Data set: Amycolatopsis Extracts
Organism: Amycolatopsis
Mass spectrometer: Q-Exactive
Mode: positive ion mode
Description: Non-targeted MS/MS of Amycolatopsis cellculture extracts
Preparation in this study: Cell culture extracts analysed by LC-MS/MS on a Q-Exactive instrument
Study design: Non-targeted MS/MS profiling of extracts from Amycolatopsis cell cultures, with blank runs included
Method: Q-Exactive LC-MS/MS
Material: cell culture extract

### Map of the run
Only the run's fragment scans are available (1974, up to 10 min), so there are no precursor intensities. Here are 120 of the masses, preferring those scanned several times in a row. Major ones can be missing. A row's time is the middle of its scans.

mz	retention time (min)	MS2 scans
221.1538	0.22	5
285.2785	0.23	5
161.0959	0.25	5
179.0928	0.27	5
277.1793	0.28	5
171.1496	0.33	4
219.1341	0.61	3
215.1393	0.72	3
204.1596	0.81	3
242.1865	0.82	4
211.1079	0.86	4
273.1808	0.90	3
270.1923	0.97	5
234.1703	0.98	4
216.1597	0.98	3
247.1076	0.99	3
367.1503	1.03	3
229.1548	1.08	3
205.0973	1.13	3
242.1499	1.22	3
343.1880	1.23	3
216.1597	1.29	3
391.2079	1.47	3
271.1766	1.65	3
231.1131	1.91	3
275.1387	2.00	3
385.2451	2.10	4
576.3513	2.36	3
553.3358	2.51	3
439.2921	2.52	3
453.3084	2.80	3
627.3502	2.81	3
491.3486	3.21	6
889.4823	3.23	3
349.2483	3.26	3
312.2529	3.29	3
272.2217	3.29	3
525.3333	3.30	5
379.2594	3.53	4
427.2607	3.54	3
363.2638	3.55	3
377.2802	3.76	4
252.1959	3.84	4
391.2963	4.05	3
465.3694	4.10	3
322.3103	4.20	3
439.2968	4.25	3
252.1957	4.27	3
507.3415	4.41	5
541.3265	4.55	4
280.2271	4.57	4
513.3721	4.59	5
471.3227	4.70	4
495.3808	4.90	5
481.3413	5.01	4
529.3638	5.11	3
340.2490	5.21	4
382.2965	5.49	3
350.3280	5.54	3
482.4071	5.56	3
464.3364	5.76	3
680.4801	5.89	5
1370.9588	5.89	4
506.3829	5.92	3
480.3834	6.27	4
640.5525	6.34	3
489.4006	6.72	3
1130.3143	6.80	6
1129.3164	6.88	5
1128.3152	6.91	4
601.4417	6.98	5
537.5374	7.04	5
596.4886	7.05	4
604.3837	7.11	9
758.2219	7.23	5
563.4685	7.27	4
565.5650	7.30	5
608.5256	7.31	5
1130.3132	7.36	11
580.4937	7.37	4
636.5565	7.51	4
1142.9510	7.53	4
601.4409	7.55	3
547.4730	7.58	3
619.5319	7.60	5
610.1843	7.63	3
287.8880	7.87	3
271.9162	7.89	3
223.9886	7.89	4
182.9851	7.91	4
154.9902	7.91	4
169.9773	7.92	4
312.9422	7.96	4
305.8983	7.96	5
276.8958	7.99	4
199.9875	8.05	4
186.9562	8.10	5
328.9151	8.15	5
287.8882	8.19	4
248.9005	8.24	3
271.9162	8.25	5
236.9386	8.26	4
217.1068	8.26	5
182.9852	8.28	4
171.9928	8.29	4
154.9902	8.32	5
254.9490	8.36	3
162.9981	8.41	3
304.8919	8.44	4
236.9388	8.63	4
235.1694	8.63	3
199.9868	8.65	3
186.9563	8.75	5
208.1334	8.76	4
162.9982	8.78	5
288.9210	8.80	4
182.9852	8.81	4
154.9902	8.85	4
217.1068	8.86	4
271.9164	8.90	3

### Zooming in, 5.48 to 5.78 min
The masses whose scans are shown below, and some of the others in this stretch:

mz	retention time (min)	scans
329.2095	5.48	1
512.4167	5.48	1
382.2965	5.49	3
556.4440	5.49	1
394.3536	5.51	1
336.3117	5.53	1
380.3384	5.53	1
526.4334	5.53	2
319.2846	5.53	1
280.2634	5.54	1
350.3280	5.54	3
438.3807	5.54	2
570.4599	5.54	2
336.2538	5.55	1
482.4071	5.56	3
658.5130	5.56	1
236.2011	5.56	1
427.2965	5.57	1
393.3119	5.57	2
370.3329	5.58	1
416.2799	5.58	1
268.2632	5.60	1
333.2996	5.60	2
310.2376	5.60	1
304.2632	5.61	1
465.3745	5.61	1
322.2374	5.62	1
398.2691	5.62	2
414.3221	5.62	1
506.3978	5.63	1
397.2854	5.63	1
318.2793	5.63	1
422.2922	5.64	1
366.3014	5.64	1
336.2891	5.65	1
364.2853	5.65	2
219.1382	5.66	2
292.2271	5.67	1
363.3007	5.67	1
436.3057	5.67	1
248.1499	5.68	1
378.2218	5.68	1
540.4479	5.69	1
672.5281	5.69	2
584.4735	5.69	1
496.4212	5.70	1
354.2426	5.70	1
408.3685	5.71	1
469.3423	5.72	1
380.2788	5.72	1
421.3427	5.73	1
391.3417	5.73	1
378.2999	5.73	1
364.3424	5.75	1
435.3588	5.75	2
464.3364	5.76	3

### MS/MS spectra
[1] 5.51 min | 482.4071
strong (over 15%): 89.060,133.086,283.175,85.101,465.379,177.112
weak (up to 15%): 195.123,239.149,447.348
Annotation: Likely formula C25H52O7 ([M+NH4]+, ion C25H56NO7+). Confidence 0.99. Likely class: Organooxygen compounds.
Peaks: 465.379 C25H53O7+ (loss of NH3) | 283.175 C12H27O7+ | 239.149 C10H23O6+ | 195.123 C8H19O5+ | 85.101 C6H13+

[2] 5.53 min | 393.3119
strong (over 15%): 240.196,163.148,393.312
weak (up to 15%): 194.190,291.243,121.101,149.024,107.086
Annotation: Tentative composition C23H41N2O3+. Confidence 0.81.
Peaks: 393.312 C23H41N2O3+ precursor | 291.243 C18H31N2O+ | 240.196 C14H26NO2+ | 194.190 C13H24N+ | 163.148 C12H19+ | 149.024 C8H5O3+ | 121.101 C9H13+ | 107.086 C8H11+

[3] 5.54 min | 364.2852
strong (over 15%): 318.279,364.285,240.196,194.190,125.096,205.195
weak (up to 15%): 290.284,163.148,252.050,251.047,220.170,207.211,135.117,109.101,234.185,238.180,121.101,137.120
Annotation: The ion is C22H38NO3+. Confidence 0.99.
Peaks: 364.285 C22H38NO3+ precursor | 318.279 C21H36NO+ (loss of CH2O2) | 290.284 C20H36N+ (loss of C2H2O3) | 240.196 C14H26NO2+ | 238.180 C14H24NO2+ | 234.185 C15H24NO+ | 220.170 C14H22NO+ | 207.211 C15H27+ | 205.195 C15H25+ | 194.190 C13H24N+ | 163.148 C12H19+ | 135.117 C10H15+ | 125.096 C8H13O+ | 121.101 C9H13+ | 109.101 C8H13+

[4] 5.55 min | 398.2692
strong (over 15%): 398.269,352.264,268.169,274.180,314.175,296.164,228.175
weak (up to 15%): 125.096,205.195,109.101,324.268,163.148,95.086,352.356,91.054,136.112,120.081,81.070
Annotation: The ion is C25H36NO3+. Confidence 0.98.
Peaks: 398.269 C25H36NO3+ precursor | 352.264 C24H34NO+ (loss of CH2O2) | 324.268 C23H34N+ (loss of C2H2O3) | 314.175 C19H24NO3+ (loss of C6H12) | 296.164 C19H22NO2+ | 274.180 C17H24NO2+ | 268.169 C18H22NO+ | 228.175 C16H22N+ | 205.195 C15H25+ | 163.148 C12H19+ | 136.112 C9H14N+ | 125.096 C8H13O+ | 120.081 C8H10N+ | 109.101 C8H13+ | 95.086 C7H11+ | 91.054 C7H7+ | 81.070 C6H9+

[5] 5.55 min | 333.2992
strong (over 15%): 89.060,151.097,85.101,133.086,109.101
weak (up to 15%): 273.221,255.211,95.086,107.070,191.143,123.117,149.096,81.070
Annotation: The ion is C19H41O4+. Confidence 1.00. Likely class: Organooxygen compounds.
Peaks: 151.097 C6H15O4+ | 123.117 C9H15+ | 109.101 C8H13+ | 107.070 C4H11O3+ | 95.086 C7H11+ | 85.101 C6H13+ | 81.070 C6H9+

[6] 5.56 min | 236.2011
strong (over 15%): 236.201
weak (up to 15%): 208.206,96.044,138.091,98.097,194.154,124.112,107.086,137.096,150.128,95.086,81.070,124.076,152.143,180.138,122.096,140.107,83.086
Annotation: Likely formula C15H25NO ([M+H]+, ion C15H26NO+). Confidence 0.84.
Peaks: 236.201 C15H26NO+ precursor | 208.206 C14H26N+ (loss of CO) | 194.154 C12H20NO+ (loss of C3H6) | 180.138 C11H18NO+ (loss of C4H8) | 152.143 C10H18N+ (loss of C5H8O) | 150.128 C10H16N+ (loss of C5H10O) | 140.107 C8H14NO+ (loss of C7H12) | 138.091 C8H12NO+ (loss of C7H14) | 137.096 C9H13O+ (loss of C6H13N) | 124.112 C8H14N+ | 124.076 C7H10NO+ | 122.096 C8H12N+ | 107.086 C8H11+ | 98.097 C6H12N+ | 96.044 C5H6NO+ | 95.086 C7H11+ | 83.086 C6H11+ | 81.070 C6H9+

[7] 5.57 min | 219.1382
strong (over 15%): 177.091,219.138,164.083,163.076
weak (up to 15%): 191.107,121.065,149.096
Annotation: The ion is C14H19O2+. Confidence 0.99.
Structure candidates for C14H18O2 [M+H]+, most likely first: 2,2,7,7-tetramethyl-3,6-dihydrofuro[3,2-g][1]benzofuran, CC1(C)Cc2ccc3c(c2O1)OC(C)(C)C3: 0.12 | 3,8-dimethyl-2,3,4,7,8,9-hexahydropyrano[2,3-g]chromene, CC1COc2cc3c(cc2C1)OCC(C)C3: 0.05 | 2,2-dimethyl-7-(2-methylprop-2-enoxy)-3H-1-benzofuran, C=C(C)COc1cccc2c1OC(C)(C)C2: 0.04 | other: 0.79
Peaks: 219.138 C14H19O2+ precursor | 191.107 C12H15O2+ (loss of C2H4) | 177.091 C11H13O2+ (loss of C3H6) | 164.083 C10H12O2+• | 163.076 C10H11O2+ (loss of C4H8) | 149.096 C10H13O+ (loss of C4H6O) | 121.065 C8H9O+ (loss of C6H10O)

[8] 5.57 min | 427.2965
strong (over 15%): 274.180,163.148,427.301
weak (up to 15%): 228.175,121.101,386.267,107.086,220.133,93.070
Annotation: Likely formula C26H38N2O3 ([M+H]+, ion C26H39N2O3+). Confidence 0.81.
Peaks: 386.267 C24H36NO3+ (loss of C2H3N) | 274.180 C17H24NO2+ | 228.175 C16H22N+ | 220.133 C13H18NO2+ | 163.148 C12H19+ | 121.101 C9H13+ | 107.086 C8H11+ | 93.070 C7H9+

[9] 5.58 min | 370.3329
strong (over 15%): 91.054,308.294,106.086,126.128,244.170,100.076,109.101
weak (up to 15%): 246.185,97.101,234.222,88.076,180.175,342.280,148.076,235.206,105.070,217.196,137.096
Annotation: Tentative composition C22H44NO3+. Confidence 0.61.
Peaks: 308.294 C20H38NO+ (loss of C2H6O2) | 180.175 C12H22N+ | 137.096 C9H13O+ | 126.128 C8H16N+ | 109.101 C8H13+ | 106.086 C4H12NO2+ | 105.070 C8H9+ | 100.076 C5H10NO+ | 97.101 C7H13+ | 91.054 C7H7+ | 88.076 C4H10NO+

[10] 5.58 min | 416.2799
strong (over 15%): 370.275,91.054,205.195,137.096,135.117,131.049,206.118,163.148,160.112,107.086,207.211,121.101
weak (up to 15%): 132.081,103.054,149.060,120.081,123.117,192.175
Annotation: Likely formula C25H37NO4 ([M+H]+, ion C25H38NO4+). Confidence 0.91.
Peaks: 370.275 C24H36NO2+ (loss of CH2O2) | 207.211 C15H27+ | 206.118 C12H16NO2+ | 205.195 C15H25+ | 192.175 C13H22N+ | 163.148 C12H19+ | 160.112 C11H14N+ | 149.060 C9H9O2+ | 137.096 C9H13O+ | 135.117 C10H15+ | 132.081 C9H10N+ | 131.049 C9H7O+ | 123.117 C9H15+ | 121.101 C9H13+ | 120.081 C8H10N+ | 107.086 C8H11+ | 103.054 C8H7+ | 91.054 C7H7+

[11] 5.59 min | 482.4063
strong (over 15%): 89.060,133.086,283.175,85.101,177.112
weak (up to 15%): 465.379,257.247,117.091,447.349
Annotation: Likely formula C25H52O7 ([M+NH4]+, ion C25H56NO7+). Confidence 0.98. Likely class: Organooxygen compounds.
Peaks: 465.379 C25H53O7+ (loss of NH3) | 283.175 C12H27O7+ | 257.247 C16H33O2+ | 117.091 C6H13O2+ | 85.101 C6H13+

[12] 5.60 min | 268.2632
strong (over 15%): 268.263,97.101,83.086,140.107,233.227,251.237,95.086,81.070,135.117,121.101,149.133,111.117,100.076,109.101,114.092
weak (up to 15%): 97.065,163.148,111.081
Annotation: The ion is C17H34NO+. Confidence 1.00. Likely class: Fatty Acyls. May be an in-source fragment.
Peaks: 268.263 C17H34NO+ precursor | 251.237 C17H31O+ (loss of NH3) | 233.227 C17H29+ (loss of H2O + NH3) | 140.107 C8H14NO+ | 135.117 C10H15+ | 121.101 C9H13+ | 114.092 C6H12NO+ | 111.117 C8H15+ | 111.081 C7H11O+ | 109.101 C8H13+ | 100.076 C5H10NO+ | 97.101 C7H13+ | 97.065 C6H9O+ | 95.086 C7H11+ | 83.086 C6H11+ | 81.070 C6H9+

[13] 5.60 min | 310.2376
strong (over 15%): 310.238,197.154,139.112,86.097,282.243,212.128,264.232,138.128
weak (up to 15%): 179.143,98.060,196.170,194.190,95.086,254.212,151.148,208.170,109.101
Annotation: The ion is C18H32NO3+. Confidence 0.98.
Peaks: 310.238 C18H32NO3+ precursor | 282.243 C17H32NO2+ (loss of CO) | 264.232 C17H30NO+ (loss of CH2O2) | 254.212 C15H28NO2+ (loss of C3H4O) | 212.128 C11H18NO3+ (loss of C7H14) | 208.170 C13H22NO+ | 197.154 C12H21O2+ | 196.170 C12H22NO+ | 194.190 C13H24N+ | 179.143 C12H19O+ | 151.148 C11H19+ | 139.112 C9H15O+ | 138.128 C9H16N+ | 109.101 C8H13+ | 98.060 C5H8NO+ | 95.086 C7H11+ | 86.097 C5H12N+

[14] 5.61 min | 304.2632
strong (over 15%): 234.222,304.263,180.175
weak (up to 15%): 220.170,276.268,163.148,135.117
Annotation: The ion is C20H34NO+. Confidence 0.96.
Peaks: 304.263 C20H34NO+ precursor | 276.268 C19H34N+ (loss of CO) | 234.222 C16H28N+ (loss of C4H6O) | 220.170 C14H22NO+ (loss of C6H12) | 180.175 C12H22N+ | 163.148 C12H19+ | 135.117 C10H15+

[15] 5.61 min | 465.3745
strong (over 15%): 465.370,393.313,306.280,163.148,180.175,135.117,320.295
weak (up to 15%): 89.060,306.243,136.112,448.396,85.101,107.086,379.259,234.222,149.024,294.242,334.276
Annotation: Low-mass fragments fit 163.148 C12H19+, 136.112 C9H14N+, 135.117 C10H15+, 107.086 C8H11+, 89.060 C4H9O2+, 85.101 C6H13+. Possible markers: 89.060 (polyethylene glycol unit).

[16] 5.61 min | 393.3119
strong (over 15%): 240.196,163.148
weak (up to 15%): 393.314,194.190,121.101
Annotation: Tentative composition C23H41N2O3+. Confidence 0.81.
Peaks: 393.314 C23H41N2O3+ precursor | 240.196 C14H26NO2+ | 194.190 C13H24N+ | 163.148 C12H19+ | 121.101 C9H13+

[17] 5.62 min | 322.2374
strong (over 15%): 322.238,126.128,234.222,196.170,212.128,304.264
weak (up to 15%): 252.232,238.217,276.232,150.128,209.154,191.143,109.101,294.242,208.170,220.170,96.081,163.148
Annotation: The ion is C19H32NO3+. Confidence 0.95.
Peaks: 322.238 C19H32NO3+ precursor | 294.242 C18H32NO2+ (loss of CO) | 276.232 C18H30NO+ (loss of CH2O2) | 252.232 C16H30NO+ (loss of C3H2O2) | 238.217 C15H28NO+ (loss of C4H4O2) | 234.222 C16H28N+ (loss of C3H4O3) | 220.170 C14H22NO+ | 212.128 C11H18NO3+ | 209.154 C13H21O2+ | 208.170 C13H22NO+ | 196.170 C12H22NO+ | 191.143 C13H19O+ | 163.148 C12H19+ | 150.128 C10H16N+ | 126.128 C8H16N+ | 109.101 C8H13+ | 96.081 C6H10N+

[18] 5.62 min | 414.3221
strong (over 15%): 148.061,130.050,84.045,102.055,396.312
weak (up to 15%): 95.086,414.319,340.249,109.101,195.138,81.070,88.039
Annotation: C23H43NO5, seen as [M+H]+. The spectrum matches Glu-C18:0, CCCCCCCCCCCCCCCCCC(=O)NC(CCC(=O)O)C(=O)O (MSI level 2). Branching and double-bond position are not determined by this spectrum.
Peaks: 414.319 C23H44NO5+ precursor | 148.061 C5H10NO4+ | 130.050 C5H8NO3+ | 109.101 C8H13+ | 102.055 C4H8NO2+ | 95.086 C7H11+ | 84.045 C4H6NO+ | 81.070 C6H9+

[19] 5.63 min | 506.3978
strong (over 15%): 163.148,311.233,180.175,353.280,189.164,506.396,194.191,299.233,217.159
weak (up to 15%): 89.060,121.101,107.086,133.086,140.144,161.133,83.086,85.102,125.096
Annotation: Low-mass fragments fit 163.148 C12H19+, 161.133 C12H17+, 140.144 C9H18N+, 133.086 C6H13O3+, 121.101 C9H13+, 107.086 C8H11+, 89.060 C4H9O2+, 85.102 C6H13+, 83.086 C6H11+.

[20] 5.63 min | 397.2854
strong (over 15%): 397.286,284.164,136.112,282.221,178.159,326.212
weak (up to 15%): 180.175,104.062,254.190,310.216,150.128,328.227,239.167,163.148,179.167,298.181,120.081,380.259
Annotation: The ion is C25H37N2O2+. Confidence 0.92.
Peaks: 397.286 C25H37N2O2+ precursor | 380.259 C25H34NO2+ (loss of NH3) | 328.227 C21H30NO2+ (loss of C4H7N) | 326.212 C21H28NO2+ (loss of C4H9N) | 310.216 C21H28NO+ (loss of C4H9NO) | 298.181 C19H24NO2+ (loss of C6H13N) | 284.164 C18H22NO2+ | 282.221 C20H28N+ | 254.190 C18H24N+ | 180.175 C12H22N+ | 178.159 C12H20N+ | 163.148 C12H19+ | 150.128 C10H16N+ | 136.112 C9H14N+ | 120.081 C8H10N+ | 104.062 C8H8+•

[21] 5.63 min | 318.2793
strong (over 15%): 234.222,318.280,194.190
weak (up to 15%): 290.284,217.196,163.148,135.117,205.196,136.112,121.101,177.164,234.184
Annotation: The ion is C21H36NO+. Confidence 0.96.
Peaks: 318.280 C21H36NO+ precursor | 290.284 C20H36N+ (loss of CO) | 234.222 C16H28N+ (loss of C5H8O) | 234.184 C15H24NO+ (loss of C6H12) | 217.196 C16H25+ | 205.196 C15H25+ | 194.190 C13H24N+ | 177.164 C13H21+ | 163.148 C12H19+ | 136.112 C9H14N+ | 135.117 C10H15+ | 121.101 C9H13+

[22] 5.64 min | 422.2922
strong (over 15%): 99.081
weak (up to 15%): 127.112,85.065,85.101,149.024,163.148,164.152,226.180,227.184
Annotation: Tentative composition C24H40NO5+. A better scan would help confirm this. Confidence 0.69.
Peaks: 226.180 C13H24NO2+ | 163.148 C12H19+ | 149.024 C8H5O3+ | 127.112 C8H15O+ | 99.081 C6H11O+ | 85.101 C6H13+ | 85.065 C5H9O+

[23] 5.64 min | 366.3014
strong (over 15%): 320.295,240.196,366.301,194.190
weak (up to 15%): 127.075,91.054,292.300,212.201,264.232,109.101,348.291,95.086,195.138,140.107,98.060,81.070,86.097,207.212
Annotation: A weak lead: FA 16:2 amide of leucine, C22H39NO3, [M+H]+. Confidence 0.50.
Peaks: 366.301 C22H40NO3+ precursor | 348.291 C22H38NO2+ (loss of H2O) | 320.295 C21H38NO+ (loss of CH2O2) | 292.300 C20H38N+ (loss of C2H2O3) | 264.232 C17H30NO+ | 240.196 C14H26NO2+ | 212.201 C13H26NO+ | 207.212 C15H27+ | 195.138 C12H19O2+ | 194.190 C13H24N+ | 140.107 C8H14NO+ | 127.075 C7H11O2+ | 109.101 C8H13+ | 98.060 C5H8NO+ | 95.086 C7H11+ | 91.054 C7H7+ | 86.097 C5H12N+ | 81.070 C6H9+

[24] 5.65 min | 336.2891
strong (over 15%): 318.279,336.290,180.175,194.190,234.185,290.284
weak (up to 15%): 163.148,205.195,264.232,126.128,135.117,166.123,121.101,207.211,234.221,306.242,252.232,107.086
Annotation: The ion is C21H38NO2+. Confidence 0.98.
Peaks: 336.290 C21H38NO2+ precursor | 318.279 C21H36NO+ (loss of H2O) | 306.242 C19H32NO2+ (loss of C2H6) | 290.284 C20H36N+ (loss of CH2O2) | 264.232 C17H30NO+ (loss of C4H8O) | 252.232 C16H30NO+ (loss of C5H8O) | 234.221 C16H28N+ | 234.185 C15H24NO+ | 207.211 C15H27+ | 205.195 C15H25+ | 194.190 C13H24N+ | 180.175 C12H22N+ | 166.123 C10H16NO+ | 163.148 C12H19+ | 135.117 C10H15+ | 126.128 C8H16N+ | 121.101 C9H13+ | 107.086 C8H11+

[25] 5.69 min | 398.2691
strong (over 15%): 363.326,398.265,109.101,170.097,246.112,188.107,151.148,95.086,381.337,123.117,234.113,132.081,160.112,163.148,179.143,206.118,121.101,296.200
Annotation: Low-mass fragments fit 170.097 C12H12N+, 163.148 C12H19+, 160.112 C11H14N+, 151.148 C11H19+, 132.081 C9H10N+, 123.117 C9H15+, 121.101 C9H13+, 109.101 C8H13+, 95.086 C7H11+.

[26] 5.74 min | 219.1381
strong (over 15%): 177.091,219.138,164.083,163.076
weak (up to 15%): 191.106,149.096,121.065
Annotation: The ion is C14H19O2+. Confidence 0.99.
Structure candidates for C14H18O2 [M+H]+, most likely first: 2,2,7,7-tetramethyl-3,6-dihydrofuro[3,2-g][1]benzofuran, CC1(C)Cc2ccc3c(c2O1)OC(C)(C)C3: 0.12 | 3,8-dimethyl-2,3,4,7,8,9-hexahydropyrano[2,3-g]chromene, CC1COc2cc3c(cc2C1)OCC(C)C3: 0.05 | 2,2-dimethyl-7-(2-methylprop-2-enoxy)-3H-1-benzofuran, C=C(C)COc1cccc2c1OC(C)(C)C2: 0.04 | other: 0.79
Peaks: 219.138 C14H19O2+ precursor | 191.106 C12H15O2+ (loss of C2H4) | 177.091 C11H13O2+ (loss of C3H6) | 164.083 C10H12O2+• | 163.076 C10H11O2+ (loss of C4H8) | 149.096 C10H13O+ (loss of C4H6O) | 121.065 C8H9O+ (loss of C6H10O)

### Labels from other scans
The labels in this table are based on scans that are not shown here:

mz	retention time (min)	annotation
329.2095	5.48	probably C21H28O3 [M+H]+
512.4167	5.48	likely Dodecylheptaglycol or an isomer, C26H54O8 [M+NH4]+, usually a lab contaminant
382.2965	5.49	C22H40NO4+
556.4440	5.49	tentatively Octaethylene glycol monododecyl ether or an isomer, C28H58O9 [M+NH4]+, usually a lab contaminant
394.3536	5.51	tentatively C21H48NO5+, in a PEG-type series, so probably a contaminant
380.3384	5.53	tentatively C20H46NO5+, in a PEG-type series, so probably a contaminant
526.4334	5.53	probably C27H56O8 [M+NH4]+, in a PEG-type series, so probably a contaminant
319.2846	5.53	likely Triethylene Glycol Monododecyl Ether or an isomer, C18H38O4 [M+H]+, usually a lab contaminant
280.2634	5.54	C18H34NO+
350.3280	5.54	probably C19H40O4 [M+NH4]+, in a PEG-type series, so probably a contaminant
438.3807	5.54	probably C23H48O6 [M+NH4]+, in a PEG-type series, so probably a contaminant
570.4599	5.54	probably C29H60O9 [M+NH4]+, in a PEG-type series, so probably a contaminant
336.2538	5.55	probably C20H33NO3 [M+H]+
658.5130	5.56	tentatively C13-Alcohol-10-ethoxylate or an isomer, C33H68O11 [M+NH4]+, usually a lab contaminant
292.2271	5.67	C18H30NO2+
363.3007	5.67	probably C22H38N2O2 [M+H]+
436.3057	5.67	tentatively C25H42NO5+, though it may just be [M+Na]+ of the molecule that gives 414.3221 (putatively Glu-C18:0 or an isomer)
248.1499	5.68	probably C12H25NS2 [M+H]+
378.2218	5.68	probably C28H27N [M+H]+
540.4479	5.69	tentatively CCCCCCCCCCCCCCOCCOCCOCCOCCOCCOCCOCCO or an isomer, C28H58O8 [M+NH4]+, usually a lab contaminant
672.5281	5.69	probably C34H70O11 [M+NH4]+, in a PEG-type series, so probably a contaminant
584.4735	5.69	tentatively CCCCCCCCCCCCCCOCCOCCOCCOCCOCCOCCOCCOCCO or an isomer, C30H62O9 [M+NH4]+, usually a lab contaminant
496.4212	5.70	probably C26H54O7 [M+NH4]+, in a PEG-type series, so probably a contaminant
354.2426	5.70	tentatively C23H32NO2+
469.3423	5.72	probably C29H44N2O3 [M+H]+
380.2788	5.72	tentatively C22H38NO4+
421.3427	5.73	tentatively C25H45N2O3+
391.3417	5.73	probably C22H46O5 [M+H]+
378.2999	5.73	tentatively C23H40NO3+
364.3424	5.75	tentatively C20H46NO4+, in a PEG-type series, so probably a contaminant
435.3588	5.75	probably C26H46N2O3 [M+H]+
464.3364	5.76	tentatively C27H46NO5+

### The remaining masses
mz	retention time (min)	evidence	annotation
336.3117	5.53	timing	probably [M+NH4]+ of the molecule that gives 319.2846 (likely Triethylene Glycol Monododecyl Ether or an isomer), usually a lab contaminant
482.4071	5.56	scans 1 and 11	probably C25H52O7 [M+NH4]+, in a PEG-type series, so probably a contaminant
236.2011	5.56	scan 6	probably C15H25NO [M+H]+
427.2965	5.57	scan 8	probably C26H38N2O3 [M+H]+
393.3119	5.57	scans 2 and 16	tentatively C23H41N2O3+
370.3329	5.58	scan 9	tentatively C22H44NO3+
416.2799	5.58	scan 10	probably C25H37NO4 [M+H]+
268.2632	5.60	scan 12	C17H34NO+
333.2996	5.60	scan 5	C19H41O4+
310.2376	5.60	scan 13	C18H32NO3+
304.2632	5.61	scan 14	C20H34NO+
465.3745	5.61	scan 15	not assigned
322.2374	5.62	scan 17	C19H32NO3+
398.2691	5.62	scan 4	C25H36NO3+
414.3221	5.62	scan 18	putatively Glu-C18:0 or an isomer, C23H43NO5 [M+H]+
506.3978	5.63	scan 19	not assigned
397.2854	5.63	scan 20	C25H37N2O2+
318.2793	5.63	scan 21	C21H36NO+
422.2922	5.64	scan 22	tentatively C24H40NO5+
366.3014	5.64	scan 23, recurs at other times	tentatively FA 16:2 amide of leucine, C22H39NO3 [M+H]+ (perhaps background, or a peak's tail)
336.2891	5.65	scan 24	C21H38NO2+
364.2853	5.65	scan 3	C22H38NO3+
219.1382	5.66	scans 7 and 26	C14H19O2+
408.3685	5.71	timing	probably [M+NH4]+ of the molecule that gives 391.3417 (C22H46O5)

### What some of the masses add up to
- At 5.53 min, 2 masses probably come from one molecule, likely Triethylene Glycol Monododecyl Ether or an isomer (C18H38O4), usually a lab contaminant: 319.2846 [M+H]+ and 336.3117 [M+NH4]+.
- At 5.73 min, 2 masses probably come from one molecule, C22H46O5: 391.3417 [M+H]+ and 408.3685 [M+NH4]+.